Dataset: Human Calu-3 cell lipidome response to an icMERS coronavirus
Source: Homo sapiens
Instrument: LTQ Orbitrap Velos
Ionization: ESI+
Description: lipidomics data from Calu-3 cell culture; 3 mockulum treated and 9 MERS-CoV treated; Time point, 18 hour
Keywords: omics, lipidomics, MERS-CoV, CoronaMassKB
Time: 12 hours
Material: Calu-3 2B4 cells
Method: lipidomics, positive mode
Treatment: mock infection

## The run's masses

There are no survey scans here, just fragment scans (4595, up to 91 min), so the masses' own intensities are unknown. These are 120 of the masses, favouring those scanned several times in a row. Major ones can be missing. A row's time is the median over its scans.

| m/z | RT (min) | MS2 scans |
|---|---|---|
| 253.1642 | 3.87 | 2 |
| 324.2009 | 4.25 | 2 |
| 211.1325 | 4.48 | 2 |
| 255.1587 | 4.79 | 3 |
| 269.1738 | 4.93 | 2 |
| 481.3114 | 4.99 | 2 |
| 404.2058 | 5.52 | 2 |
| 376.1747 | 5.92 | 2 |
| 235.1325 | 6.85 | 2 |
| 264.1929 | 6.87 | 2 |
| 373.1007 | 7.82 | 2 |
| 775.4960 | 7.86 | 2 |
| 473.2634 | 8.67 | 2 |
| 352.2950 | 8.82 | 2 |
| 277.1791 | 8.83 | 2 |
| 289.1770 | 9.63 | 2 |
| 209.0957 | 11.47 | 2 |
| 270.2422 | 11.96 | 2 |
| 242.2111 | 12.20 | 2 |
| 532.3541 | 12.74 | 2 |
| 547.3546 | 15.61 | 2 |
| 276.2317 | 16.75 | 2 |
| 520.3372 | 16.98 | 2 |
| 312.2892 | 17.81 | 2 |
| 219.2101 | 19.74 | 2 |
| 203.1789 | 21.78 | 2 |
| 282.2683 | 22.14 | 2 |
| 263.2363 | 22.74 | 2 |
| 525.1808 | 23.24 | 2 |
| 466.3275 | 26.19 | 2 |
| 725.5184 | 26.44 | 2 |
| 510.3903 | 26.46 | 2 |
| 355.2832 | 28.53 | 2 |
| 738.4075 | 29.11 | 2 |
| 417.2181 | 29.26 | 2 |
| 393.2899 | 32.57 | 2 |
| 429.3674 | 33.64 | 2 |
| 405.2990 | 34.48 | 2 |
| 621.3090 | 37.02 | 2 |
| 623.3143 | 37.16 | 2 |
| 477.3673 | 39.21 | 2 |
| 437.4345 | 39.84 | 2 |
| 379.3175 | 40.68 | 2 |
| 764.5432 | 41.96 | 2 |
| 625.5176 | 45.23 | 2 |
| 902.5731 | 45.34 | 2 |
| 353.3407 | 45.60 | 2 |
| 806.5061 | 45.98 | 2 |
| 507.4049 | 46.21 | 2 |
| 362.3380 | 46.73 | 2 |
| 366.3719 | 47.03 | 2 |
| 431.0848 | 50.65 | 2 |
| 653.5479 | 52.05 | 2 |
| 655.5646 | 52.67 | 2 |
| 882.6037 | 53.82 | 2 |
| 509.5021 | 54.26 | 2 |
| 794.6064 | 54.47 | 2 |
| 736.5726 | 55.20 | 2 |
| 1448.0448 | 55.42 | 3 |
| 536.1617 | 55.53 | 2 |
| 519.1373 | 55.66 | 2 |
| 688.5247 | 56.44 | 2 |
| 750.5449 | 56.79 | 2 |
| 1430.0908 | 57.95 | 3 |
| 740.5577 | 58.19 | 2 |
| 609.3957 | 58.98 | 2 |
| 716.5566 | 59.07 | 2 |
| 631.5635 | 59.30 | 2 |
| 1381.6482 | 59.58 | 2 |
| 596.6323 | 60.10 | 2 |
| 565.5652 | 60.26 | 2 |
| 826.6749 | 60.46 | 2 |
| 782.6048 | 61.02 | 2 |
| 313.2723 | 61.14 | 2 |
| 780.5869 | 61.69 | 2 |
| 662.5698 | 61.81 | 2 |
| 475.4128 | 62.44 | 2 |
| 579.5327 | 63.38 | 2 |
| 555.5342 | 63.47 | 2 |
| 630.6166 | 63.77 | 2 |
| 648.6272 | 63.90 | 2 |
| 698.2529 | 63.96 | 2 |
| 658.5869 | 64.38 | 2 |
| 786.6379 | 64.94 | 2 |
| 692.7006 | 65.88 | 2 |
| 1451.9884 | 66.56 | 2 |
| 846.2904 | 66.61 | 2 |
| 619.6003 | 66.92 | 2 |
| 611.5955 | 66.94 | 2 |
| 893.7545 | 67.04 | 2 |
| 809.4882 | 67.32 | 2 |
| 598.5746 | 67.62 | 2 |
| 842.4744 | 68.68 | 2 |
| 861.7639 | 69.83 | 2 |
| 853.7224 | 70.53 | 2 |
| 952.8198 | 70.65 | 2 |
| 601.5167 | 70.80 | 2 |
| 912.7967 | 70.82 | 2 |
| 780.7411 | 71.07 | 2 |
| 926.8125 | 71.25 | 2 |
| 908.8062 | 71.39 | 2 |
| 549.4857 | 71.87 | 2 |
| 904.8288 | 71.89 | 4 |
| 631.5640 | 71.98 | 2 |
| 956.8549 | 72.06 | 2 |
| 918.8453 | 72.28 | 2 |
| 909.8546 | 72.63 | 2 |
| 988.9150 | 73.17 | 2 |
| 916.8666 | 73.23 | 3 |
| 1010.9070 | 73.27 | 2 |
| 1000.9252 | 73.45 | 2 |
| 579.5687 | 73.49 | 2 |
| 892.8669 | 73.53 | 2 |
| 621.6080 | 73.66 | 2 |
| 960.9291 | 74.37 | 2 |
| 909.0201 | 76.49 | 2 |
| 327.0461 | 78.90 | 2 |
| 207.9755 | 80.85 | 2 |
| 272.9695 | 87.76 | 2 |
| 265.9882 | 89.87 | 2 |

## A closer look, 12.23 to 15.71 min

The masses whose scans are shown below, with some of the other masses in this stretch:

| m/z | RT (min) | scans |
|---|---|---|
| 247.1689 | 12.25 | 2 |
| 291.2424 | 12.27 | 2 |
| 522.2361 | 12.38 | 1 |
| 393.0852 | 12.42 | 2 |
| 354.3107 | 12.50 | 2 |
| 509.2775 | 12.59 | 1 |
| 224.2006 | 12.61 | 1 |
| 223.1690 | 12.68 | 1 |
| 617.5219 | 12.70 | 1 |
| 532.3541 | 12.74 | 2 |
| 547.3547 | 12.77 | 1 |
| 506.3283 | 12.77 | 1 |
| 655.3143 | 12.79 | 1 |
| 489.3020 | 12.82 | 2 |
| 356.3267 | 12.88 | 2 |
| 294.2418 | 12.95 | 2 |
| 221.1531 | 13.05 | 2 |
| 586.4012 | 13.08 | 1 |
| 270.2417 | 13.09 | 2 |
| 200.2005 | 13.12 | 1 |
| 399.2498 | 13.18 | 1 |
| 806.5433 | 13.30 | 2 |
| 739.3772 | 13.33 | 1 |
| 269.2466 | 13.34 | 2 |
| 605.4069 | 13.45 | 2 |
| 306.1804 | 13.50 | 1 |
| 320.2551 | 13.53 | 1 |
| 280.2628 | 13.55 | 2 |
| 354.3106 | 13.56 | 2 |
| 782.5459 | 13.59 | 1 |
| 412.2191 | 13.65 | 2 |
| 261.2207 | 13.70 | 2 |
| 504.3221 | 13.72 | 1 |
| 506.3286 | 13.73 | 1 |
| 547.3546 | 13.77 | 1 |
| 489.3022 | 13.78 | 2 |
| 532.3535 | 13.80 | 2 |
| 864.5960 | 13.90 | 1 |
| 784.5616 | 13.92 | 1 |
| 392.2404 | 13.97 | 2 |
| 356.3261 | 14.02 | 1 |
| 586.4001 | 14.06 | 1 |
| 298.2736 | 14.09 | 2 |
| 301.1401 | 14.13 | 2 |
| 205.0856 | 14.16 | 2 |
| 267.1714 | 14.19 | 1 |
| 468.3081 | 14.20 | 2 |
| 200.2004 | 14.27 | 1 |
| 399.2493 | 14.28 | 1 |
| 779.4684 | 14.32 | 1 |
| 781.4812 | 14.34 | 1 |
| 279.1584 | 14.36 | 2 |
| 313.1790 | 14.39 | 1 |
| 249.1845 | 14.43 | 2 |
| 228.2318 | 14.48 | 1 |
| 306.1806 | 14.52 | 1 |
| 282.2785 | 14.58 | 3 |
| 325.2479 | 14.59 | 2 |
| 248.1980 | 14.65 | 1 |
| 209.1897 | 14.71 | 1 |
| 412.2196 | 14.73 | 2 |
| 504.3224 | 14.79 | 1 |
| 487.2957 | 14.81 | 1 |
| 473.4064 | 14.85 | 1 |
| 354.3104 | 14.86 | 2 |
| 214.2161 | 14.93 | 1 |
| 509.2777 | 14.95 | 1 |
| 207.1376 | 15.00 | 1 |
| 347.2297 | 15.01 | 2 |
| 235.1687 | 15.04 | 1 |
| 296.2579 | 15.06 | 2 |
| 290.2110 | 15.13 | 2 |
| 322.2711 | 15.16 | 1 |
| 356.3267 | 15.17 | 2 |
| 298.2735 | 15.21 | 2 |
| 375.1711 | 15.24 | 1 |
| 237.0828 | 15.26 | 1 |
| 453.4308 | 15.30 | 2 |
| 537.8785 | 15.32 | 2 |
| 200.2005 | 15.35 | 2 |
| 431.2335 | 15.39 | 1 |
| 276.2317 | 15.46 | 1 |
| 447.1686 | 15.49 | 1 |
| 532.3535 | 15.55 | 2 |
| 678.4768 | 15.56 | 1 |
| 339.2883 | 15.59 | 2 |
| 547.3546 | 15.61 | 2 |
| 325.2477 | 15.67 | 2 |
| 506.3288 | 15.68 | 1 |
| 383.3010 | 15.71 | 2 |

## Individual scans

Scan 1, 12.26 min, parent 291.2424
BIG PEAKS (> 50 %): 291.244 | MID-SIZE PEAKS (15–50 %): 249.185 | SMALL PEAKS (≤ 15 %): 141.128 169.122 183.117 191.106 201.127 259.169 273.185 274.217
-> Precursor loses NH3 to 274.217. Fragments with one fitting formula: 141.128 C9H17O+.

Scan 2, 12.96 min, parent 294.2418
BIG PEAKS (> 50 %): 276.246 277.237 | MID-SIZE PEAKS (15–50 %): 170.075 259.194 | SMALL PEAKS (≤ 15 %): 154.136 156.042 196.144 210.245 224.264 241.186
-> Ion formula probably C18H32NO2+. Some main peaks are unassigned, so the spectrum may be mixed.

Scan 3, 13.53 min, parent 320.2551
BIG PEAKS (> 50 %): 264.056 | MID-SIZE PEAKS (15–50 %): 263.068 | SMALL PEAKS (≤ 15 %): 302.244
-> Ion formula C18H35NNaO2+; adduct and structure open. This ion alone may not settle the call.

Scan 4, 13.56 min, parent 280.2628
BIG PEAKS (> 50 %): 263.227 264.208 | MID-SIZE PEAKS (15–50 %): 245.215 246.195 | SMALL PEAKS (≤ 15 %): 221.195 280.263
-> Ion formula C18H34NO+; adduct and structure open. A better scan would help confirm this.

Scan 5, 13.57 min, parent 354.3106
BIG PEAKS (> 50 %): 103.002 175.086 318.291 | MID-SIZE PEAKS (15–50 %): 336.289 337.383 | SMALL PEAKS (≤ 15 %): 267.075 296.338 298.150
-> Reads as siloxane background ion. A better scan would help confirm this. Estimated probability 0.93.

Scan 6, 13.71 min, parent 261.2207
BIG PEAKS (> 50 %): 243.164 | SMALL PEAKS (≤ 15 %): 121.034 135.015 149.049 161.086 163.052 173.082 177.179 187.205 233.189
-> Ion formula C18H29O+; adduct and structure open. A better scan would help confirm this. Some main peaks are unassigned, so the spectrum may be mixed.

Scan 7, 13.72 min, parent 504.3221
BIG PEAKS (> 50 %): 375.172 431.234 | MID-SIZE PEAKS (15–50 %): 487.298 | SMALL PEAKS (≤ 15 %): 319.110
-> Ion formula probably C29H47NO4P+. Estimated probability 0.59.
Peak formulas, by exact mass: 487.298 = C29H44O4P+ (NH3 lost); 431.234 = C25H36O4P+ (C4H11N lost); 375.172 = C21H28O4P+; 319.110 = C17H20O4P+
Possible structures for C29H43O4P [M+NH4]+ (probability): CC(C)(C)c1cc2c(c(C(C)(C)C)c1)OP(=O)(O)Oc1c(cc(C(C)(C)C)cc1C(C)(C)C)C2: 0.47; something else: 0.53

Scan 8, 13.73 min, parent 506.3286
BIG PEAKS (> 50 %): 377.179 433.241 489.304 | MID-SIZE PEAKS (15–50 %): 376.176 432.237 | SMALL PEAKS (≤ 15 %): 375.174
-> Precursor loses NH3 to 489.304. Candidate ion formulas, none certain: C29H48NO4S+ 0.71; C23H49NNaO9+ 0.15. If C29H48NO4S+: peaks explained: 489.304 C29H45O4S+, 433.241 C25H37O4S+, 377.179 C21H29O4S+.

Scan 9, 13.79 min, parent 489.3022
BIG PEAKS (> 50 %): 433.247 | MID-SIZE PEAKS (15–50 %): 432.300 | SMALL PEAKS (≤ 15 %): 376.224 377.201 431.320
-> Ion formula probably C29H44O4P+. What was isolated is the M+2 isotope of that ion.

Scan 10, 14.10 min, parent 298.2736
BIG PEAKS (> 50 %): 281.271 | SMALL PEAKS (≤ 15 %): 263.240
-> Tentatively the lipid SPB 18:2;O2 (C18H35NO2, [M+H]+). Estimated probability 0.64.

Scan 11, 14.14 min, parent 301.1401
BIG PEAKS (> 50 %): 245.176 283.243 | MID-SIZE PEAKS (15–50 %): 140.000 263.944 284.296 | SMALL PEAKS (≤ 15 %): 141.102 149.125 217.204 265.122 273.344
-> Ion formula probably C16H22NaO4+. A better scan would help confirm this. Some main peaks are unassigned, so the spectrum may be mixed.

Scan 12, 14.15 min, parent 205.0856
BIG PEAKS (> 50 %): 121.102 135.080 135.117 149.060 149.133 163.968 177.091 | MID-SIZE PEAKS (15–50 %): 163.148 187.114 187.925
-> Ion formula C12H13O3+; adduct and structure open. A better scan would help confirm this.

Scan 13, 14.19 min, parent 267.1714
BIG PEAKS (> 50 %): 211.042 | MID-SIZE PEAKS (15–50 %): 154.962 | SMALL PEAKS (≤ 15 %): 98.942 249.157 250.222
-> Ion formula C12H28O4P+; adduct and structure open. A better scan would help confirm this. Some main peaks are unassigned, so the spectrum may be mixed.

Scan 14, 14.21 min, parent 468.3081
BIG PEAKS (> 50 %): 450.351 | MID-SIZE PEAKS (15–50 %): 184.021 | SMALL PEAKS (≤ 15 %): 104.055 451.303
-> Ion formula C22H47NO7P+; adduct and structure open. A better scan would help confirm this. Some main peaks are unassigned, so the spectrum may be mixed.

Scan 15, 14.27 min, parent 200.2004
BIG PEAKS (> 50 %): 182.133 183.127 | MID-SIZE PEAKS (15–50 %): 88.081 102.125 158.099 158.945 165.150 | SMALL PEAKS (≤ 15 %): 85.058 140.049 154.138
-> Ion formula probably C12H26NO+. Some main peaks are unassigned, so the spectrum may be mixed.

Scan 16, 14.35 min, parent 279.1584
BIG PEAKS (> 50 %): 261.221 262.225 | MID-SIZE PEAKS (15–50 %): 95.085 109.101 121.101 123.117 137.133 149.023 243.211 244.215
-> Likely formula C16H22O4 ([M+H]+, ion C16H23O4+). Estimated probability 0.81.
Peak formulas, by exact mass: 149.023 = C8H5O3+; 137.133 = C10H17+; 123.117 = C9H15+; 121.101 = C9H13+; 109.101 = C8H13+; 95.085 = C7H11+
Possible structures for C16H22O4 [M+H]+ (probability): Dibutyl phthalate, CCCCOC(=O)c1ccccc1C(=O)OCCCC: 0.14; Diisobutyl phthalate, CC(C)COC(=O)c1ccccc1C(=O)OCC(C)C: 0.11; MEHP, CCCCC(CC)COC(=O)c1ccccc1C(=O)O: 0.04; Octyl hydrogen phthalate, CCCCCCCCOC(=O)c1ccccc1C(=O)O: 0.03; something else: 0.68

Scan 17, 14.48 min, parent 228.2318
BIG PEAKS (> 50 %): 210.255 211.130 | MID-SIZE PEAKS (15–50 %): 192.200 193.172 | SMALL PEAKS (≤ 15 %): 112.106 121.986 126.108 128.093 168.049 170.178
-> Ion formula probably C14H30NO+. A better scan would help confirm this. Some main peaks are unassigned, so the spectrum may be mixed.

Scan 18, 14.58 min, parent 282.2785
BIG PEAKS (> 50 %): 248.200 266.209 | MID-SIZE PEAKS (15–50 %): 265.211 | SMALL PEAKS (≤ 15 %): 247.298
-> Ion formula probably C18H36NO+. Some main peaks are unassigned, so the spectrum may be mixed.

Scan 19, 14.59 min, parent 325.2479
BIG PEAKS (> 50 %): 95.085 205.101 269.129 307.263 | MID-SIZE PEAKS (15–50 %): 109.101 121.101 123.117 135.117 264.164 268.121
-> Ion formula probably C18H33N2O3+. A better scan would help confirm this.

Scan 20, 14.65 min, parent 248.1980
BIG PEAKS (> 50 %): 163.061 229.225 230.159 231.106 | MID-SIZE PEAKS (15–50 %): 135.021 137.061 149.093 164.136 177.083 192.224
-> Ion formula probably C14H27NNaO+. This ion alone may not settle the call. Some main peaks are unassigned, so the spectrum may be mixed.

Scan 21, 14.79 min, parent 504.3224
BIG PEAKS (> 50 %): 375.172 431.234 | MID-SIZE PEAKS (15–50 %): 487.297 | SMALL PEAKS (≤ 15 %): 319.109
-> Ion formula probably C29H47NO4P+. Estimated probability 0.59.
Peak formulas, by exact mass: 487.297 = C29H44O4P+ (NH3 lost); 431.234 = C25H36O4P+ (C4H11N lost); 375.172 = C21H28O4P+; 319.109 = C17H20O4P+
Possible structures for C29H43O4P [M+NH4]+ (probability): CC(C)(C)c1cc2c(c(C(C)(C)C)c1)OP(=O)(O)Oc1c(cc(C(C)(C)C)cc1C(C)(C)C)C2: 0.47; something else: 0.53

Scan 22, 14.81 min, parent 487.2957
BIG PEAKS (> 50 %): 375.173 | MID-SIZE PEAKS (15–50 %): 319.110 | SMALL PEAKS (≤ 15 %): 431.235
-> [M+H]+ of C29H43O4P; best candidate, uncertain: CC(C)(C)c1cc2c(c(C(C)(C)C)c1)OP(=O)(O)Oc1c(cc(C(C)(C)C)cc1C(C)(C)C)C2. Estimated probability 0.53.
Peak formulas, by exact mass: 431.235 = C25H36O4P+ (C4H8 lost); 375.173 = C21H28O4P+; 319.110 = C17H20O4P+
Possible structures for C29H43O4P [M+H]+ (probability): CC(C)(C)c1cc2c(c(C(C)(C)C)c1)OP(=O)(O)Oc1c(cc(C(C)(C)C)cc1C(C)(C)C)C2: 0.53; CC(C)(C)c1ccc2c(C(C)(C)C)c1Cc1c(C(C)(C)C)ccc(c1C(C)(C)C)OP(=O)(O)O2: 0.04; COP1(=O)Oc2c(cc(C(C)(C)C)cc2C(C)(C)C)-c2cc(C(C)(C)C)cc(C(C)(C)C)c2O1: 0.04; CC(C)(C)c1cc2c(c(C(C)(C)C)c1)Cc1c(cc(C(C)(C)C)cc1C(C)(C)C)OP(=O)(O)O2: 0.04; something else: 0.35

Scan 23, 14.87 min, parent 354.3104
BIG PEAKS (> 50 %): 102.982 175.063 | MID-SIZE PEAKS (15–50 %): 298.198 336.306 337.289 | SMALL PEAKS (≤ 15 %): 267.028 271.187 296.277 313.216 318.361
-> Reads as siloxane background ion. A better scan would help confirm this. Estimated probability 0.93.

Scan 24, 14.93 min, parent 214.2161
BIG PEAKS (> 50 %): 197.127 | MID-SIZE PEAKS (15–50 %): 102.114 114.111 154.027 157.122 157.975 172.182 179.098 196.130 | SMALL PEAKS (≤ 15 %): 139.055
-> Ion formula probably C13H28NO+. A better scan would help confirm this. Some main peaks are unassigned, so the spectrum may be mixed.

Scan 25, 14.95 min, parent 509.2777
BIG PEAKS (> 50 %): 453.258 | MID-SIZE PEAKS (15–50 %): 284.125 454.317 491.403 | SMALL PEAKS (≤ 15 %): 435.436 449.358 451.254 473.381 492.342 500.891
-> Ion formula probably C29H43NaO4P+. This ion alone may not settle the call.

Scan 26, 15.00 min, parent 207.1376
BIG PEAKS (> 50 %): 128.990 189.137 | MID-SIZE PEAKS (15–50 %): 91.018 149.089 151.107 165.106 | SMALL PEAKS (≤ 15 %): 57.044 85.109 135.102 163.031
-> Ion formula C13H19O2+; adduct and structure open. A better scan would help confirm this. Some main peaks are unassigned, so the spectrum may be mixed.

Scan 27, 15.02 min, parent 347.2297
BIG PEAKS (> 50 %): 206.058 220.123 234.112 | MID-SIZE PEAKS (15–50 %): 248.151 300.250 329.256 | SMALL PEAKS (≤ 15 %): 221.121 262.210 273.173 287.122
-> Ion formula probably C18H32N2NaO3+. This ion alone may not settle the call.

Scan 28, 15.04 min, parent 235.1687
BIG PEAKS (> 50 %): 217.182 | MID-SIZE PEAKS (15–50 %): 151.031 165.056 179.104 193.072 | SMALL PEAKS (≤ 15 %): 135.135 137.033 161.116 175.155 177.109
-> Ion formula C15H23O2+; adduct and structure open. A better scan would help confirm this. Some main peaks are unassigned, so the spectrum may be mixed.

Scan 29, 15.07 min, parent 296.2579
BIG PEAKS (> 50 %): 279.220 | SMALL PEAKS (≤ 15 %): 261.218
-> Ion formula C18H34NO2+; adduct and structure open. A better scan would help confirm this.

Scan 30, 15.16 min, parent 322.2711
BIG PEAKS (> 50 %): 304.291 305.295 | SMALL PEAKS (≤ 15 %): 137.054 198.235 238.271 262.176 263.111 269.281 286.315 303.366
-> Ion formula C18H37NNaO2+; adduct and structure open. This ion alone may not settle the call.

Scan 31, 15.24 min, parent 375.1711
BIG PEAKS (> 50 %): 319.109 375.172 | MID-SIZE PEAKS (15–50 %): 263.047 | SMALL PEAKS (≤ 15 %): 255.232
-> Precursor loses C4H8 to 319.109. Candidate ion formulas, none certain: C21H28O4P+ 0.41.

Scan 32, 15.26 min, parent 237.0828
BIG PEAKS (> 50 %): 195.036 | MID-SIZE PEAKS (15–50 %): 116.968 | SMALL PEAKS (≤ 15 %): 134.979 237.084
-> Reads as inorganic or metal-containing ion. Estimated probability 0.93.

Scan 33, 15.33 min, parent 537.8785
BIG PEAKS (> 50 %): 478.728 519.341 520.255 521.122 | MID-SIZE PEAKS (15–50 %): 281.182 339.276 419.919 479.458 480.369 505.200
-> Reads as inorganic or metal-containing ion. A better scan would help confirm this. Estimated probability 0.78.

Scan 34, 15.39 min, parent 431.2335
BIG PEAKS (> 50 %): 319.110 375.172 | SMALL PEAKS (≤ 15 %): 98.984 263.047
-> Precursor loses C4H8 to 375.172. Candidate ion formulas, none certain: C25H36O4P+ 0.37.

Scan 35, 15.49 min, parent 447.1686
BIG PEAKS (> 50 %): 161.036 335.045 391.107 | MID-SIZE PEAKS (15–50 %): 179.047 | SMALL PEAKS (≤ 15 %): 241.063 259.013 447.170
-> Precursor loses C4H8 to 391.107. Candidate ion formulas, none certain: C20H33O7P2+ 0.36.

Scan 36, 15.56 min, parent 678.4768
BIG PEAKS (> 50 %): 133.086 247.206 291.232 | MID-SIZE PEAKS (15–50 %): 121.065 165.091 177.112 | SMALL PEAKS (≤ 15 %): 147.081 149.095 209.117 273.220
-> Tentatively CCCCCCCCCc1ccc(OCCOCCOCCOCCOCCOCCOCCOCCOCCOCCO)cc1 or a related isomer (C35H64O11, [M+NH4]+). Estimated probability 0.53. Likely class: Phenol ethers.
Peak formulas, by exact mass: 291.232 = C19H31O2+; 247.206 = C17H27O+; 209.117 = C12H17O3+; 177.112 = C8H17O4+; 165.091 = C10H13O2+; 149.095 = C10H13O+; 147.081 = C10H11O+; 133.086 = C6H13O3+; 121.065 = C8H9O+
Possible structures for C35H64O11 [M+NH4]+ (probability): CCCCCCCCCc1ccc(OCCOCCOCCOCCOCCOCCOCCOCCOCCOCCO)cc1: 0.34; CC(C)CC(C)CC(C)c1ccc(OCCOCCOCCOCCOCCOCCOCCOCCOCCOCCO)cc1: 0.06; CCC(C)CCC(CC)c1ccc(OCCOCCOCCOCCOCCOCCOCCOCCOCCOCCO)cc1: 0.06; CCCCCCC(C)(C)c1ccc(OCCOCCOCCOCCOCCOCCOCCOCCOCCOCCO)cc1: 0.04; CC(C)CCCCCCc1ccc(OCCOCCOCCOCCOCCOCCOCCOCCOCCOCCO)cc1: 0.03; something else: 0.47

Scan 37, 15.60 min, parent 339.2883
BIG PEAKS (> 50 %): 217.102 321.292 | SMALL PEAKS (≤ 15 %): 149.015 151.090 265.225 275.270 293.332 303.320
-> Ion formula C21H39O3+; adduct and structure open. A better scan would help confirm this. Some main peaks are unassigned, so the spectrum may be mixed.

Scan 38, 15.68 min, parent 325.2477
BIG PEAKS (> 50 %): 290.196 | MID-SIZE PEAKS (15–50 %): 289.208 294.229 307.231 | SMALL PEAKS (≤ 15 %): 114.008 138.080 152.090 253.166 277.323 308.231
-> Ion formula probably C18H33N2O3+. A better scan would help confirm this.

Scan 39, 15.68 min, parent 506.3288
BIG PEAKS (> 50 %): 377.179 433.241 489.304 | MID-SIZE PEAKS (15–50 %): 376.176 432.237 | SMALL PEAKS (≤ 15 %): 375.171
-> Precursor loses NH3 to 489.304. Candidate ion formulas, none certain: C23H49NNaO9+ 0.11.

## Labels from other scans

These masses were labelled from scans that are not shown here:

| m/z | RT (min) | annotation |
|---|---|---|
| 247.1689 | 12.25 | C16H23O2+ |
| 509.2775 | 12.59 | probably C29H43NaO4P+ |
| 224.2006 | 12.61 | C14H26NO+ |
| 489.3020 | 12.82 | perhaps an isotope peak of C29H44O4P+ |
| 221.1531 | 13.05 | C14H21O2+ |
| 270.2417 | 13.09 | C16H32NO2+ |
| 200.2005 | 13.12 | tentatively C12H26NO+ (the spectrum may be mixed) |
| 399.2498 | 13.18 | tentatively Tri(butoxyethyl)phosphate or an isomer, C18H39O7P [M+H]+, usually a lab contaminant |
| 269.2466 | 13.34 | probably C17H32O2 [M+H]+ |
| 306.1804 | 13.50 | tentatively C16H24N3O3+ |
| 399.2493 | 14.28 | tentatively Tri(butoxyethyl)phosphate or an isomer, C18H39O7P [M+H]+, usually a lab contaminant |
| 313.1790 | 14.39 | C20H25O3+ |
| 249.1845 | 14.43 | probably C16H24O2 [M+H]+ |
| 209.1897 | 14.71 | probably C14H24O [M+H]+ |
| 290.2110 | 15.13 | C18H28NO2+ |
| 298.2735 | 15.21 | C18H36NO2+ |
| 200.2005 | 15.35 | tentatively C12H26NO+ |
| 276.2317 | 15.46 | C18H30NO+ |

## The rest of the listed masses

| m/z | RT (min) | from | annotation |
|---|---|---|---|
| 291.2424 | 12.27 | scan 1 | unknown |
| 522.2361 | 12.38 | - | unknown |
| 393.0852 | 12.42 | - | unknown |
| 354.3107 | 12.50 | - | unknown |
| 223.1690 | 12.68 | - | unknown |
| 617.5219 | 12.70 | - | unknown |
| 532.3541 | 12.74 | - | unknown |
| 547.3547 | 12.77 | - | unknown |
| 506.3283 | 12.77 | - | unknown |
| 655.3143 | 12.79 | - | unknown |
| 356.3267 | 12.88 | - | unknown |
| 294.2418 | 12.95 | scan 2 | tentatively C18H32NO2+ (the spectrum may be mixed) |
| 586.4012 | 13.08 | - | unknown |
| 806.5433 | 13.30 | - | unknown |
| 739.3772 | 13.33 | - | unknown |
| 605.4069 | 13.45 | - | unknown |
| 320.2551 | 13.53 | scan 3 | probably C18H35NNaO2+ |
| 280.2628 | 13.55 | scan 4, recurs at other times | probably C18H34NO+ (perhaps background, or a peak's tail) |
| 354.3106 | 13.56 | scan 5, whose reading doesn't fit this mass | unknown |
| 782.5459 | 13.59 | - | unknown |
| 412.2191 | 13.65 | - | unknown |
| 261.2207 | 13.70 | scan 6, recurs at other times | probably C18H29O+ (the spectrum may be mixed) (perhaps background, or a peak's tail) |
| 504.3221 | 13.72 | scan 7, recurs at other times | tentatively C29H47NO4P+ (perhaps background, or a peak's tail) |
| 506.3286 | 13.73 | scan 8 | unknown |
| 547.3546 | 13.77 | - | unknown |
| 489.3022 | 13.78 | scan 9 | perhaps an isotope peak of C29H44O4P+ |
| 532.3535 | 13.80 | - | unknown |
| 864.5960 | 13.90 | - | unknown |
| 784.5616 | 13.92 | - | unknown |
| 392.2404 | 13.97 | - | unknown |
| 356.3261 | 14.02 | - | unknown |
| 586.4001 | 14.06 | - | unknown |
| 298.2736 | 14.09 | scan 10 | tentatively SPB 18:2;O2, C18H35NO2 [M+H]+ |
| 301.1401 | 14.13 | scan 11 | tentatively C16H22NaO4+ (the spectrum may be mixed) |
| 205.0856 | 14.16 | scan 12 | probably C12H13O3+ |
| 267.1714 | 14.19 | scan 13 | probably C12H28O4P+ (the spectrum may be mixed) |
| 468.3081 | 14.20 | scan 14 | probably C22H47NO7P+ (the spectrum may be mixed) |
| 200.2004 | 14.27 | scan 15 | tentatively C12H26NO+ (the spectrum may be mixed) |
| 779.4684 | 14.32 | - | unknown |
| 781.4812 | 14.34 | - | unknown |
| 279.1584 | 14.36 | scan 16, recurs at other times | probably C16H22O4 [M+H]+ (perhaps background, or a peak's tail) |
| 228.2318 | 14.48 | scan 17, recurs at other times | tentatively C14H30NO+ (the spectrum may be mixed) (perhaps background, or a peak's tail) |
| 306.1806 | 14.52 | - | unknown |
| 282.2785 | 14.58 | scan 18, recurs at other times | tentatively C18H36NO+ (the spectrum may be mixed) (perhaps background, or a peak's tail) |
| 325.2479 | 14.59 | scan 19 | tentatively C18H33N2O3+ |
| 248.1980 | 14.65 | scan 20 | tentatively C14H27NNaO+ (the spectrum may be mixed) |
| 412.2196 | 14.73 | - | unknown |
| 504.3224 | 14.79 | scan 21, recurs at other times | tentatively C29H47NO4P+ (perhaps background, or a peak's tail) |
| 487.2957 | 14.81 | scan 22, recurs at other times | tentatively CC(C)(C)c1cc2c(c(C(C)(C)C)c1)OP(=O)(O)Oc1c(cc(C(C)(C)C)cc1C(C)(C)C)C2, C29H43O4P [M+H]+, usually a lab contaminant (perhaps background, or a peak's tail) |
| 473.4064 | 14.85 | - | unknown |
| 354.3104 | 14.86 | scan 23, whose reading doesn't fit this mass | unknown |
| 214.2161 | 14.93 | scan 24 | tentatively C13H28NO+ (the spectrum may be mixed) |
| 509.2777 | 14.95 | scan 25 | tentatively C29H43NaO4P+ |
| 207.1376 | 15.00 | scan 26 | probably C13H19O2+ (the spectrum may be mixed) |
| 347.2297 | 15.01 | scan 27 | tentatively C18H32N2NaO3+ |
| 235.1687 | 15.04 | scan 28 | probably C15H23O2+ (the spectrum may be mixed) |
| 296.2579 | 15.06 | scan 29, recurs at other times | probably C18H34NO2+ (perhaps background, or a peak's tail) |
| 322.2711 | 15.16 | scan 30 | probably C18H37NNaO2+ |
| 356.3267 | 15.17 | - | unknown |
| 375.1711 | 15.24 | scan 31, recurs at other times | unknown (perhaps background, or a peak's tail) |
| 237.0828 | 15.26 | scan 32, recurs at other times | probably an inorganic or metal-containing ion (perhaps background, or a peak's tail) |
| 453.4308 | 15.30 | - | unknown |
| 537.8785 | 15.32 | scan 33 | probably an inorganic or metal-containing ion |
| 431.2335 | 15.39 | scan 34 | unknown |
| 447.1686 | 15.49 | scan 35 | unknown |
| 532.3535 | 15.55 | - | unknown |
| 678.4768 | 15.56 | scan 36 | tentatively CCCCCCCCCc1ccc(OCCOCCOCCOCCOCCOCCOCCOCCOCCOCCO)cc1 or an isomer, C35H64O11 [M+NH4]+, usually a lab contaminant |
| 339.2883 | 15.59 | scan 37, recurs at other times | probably C21H39O3+ (the spectrum may be mixed) (perhaps background, or a peak's tail) |
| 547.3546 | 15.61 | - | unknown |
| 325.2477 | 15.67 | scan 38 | tentatively C18H33N2O3+ |
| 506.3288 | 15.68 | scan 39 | unknown |
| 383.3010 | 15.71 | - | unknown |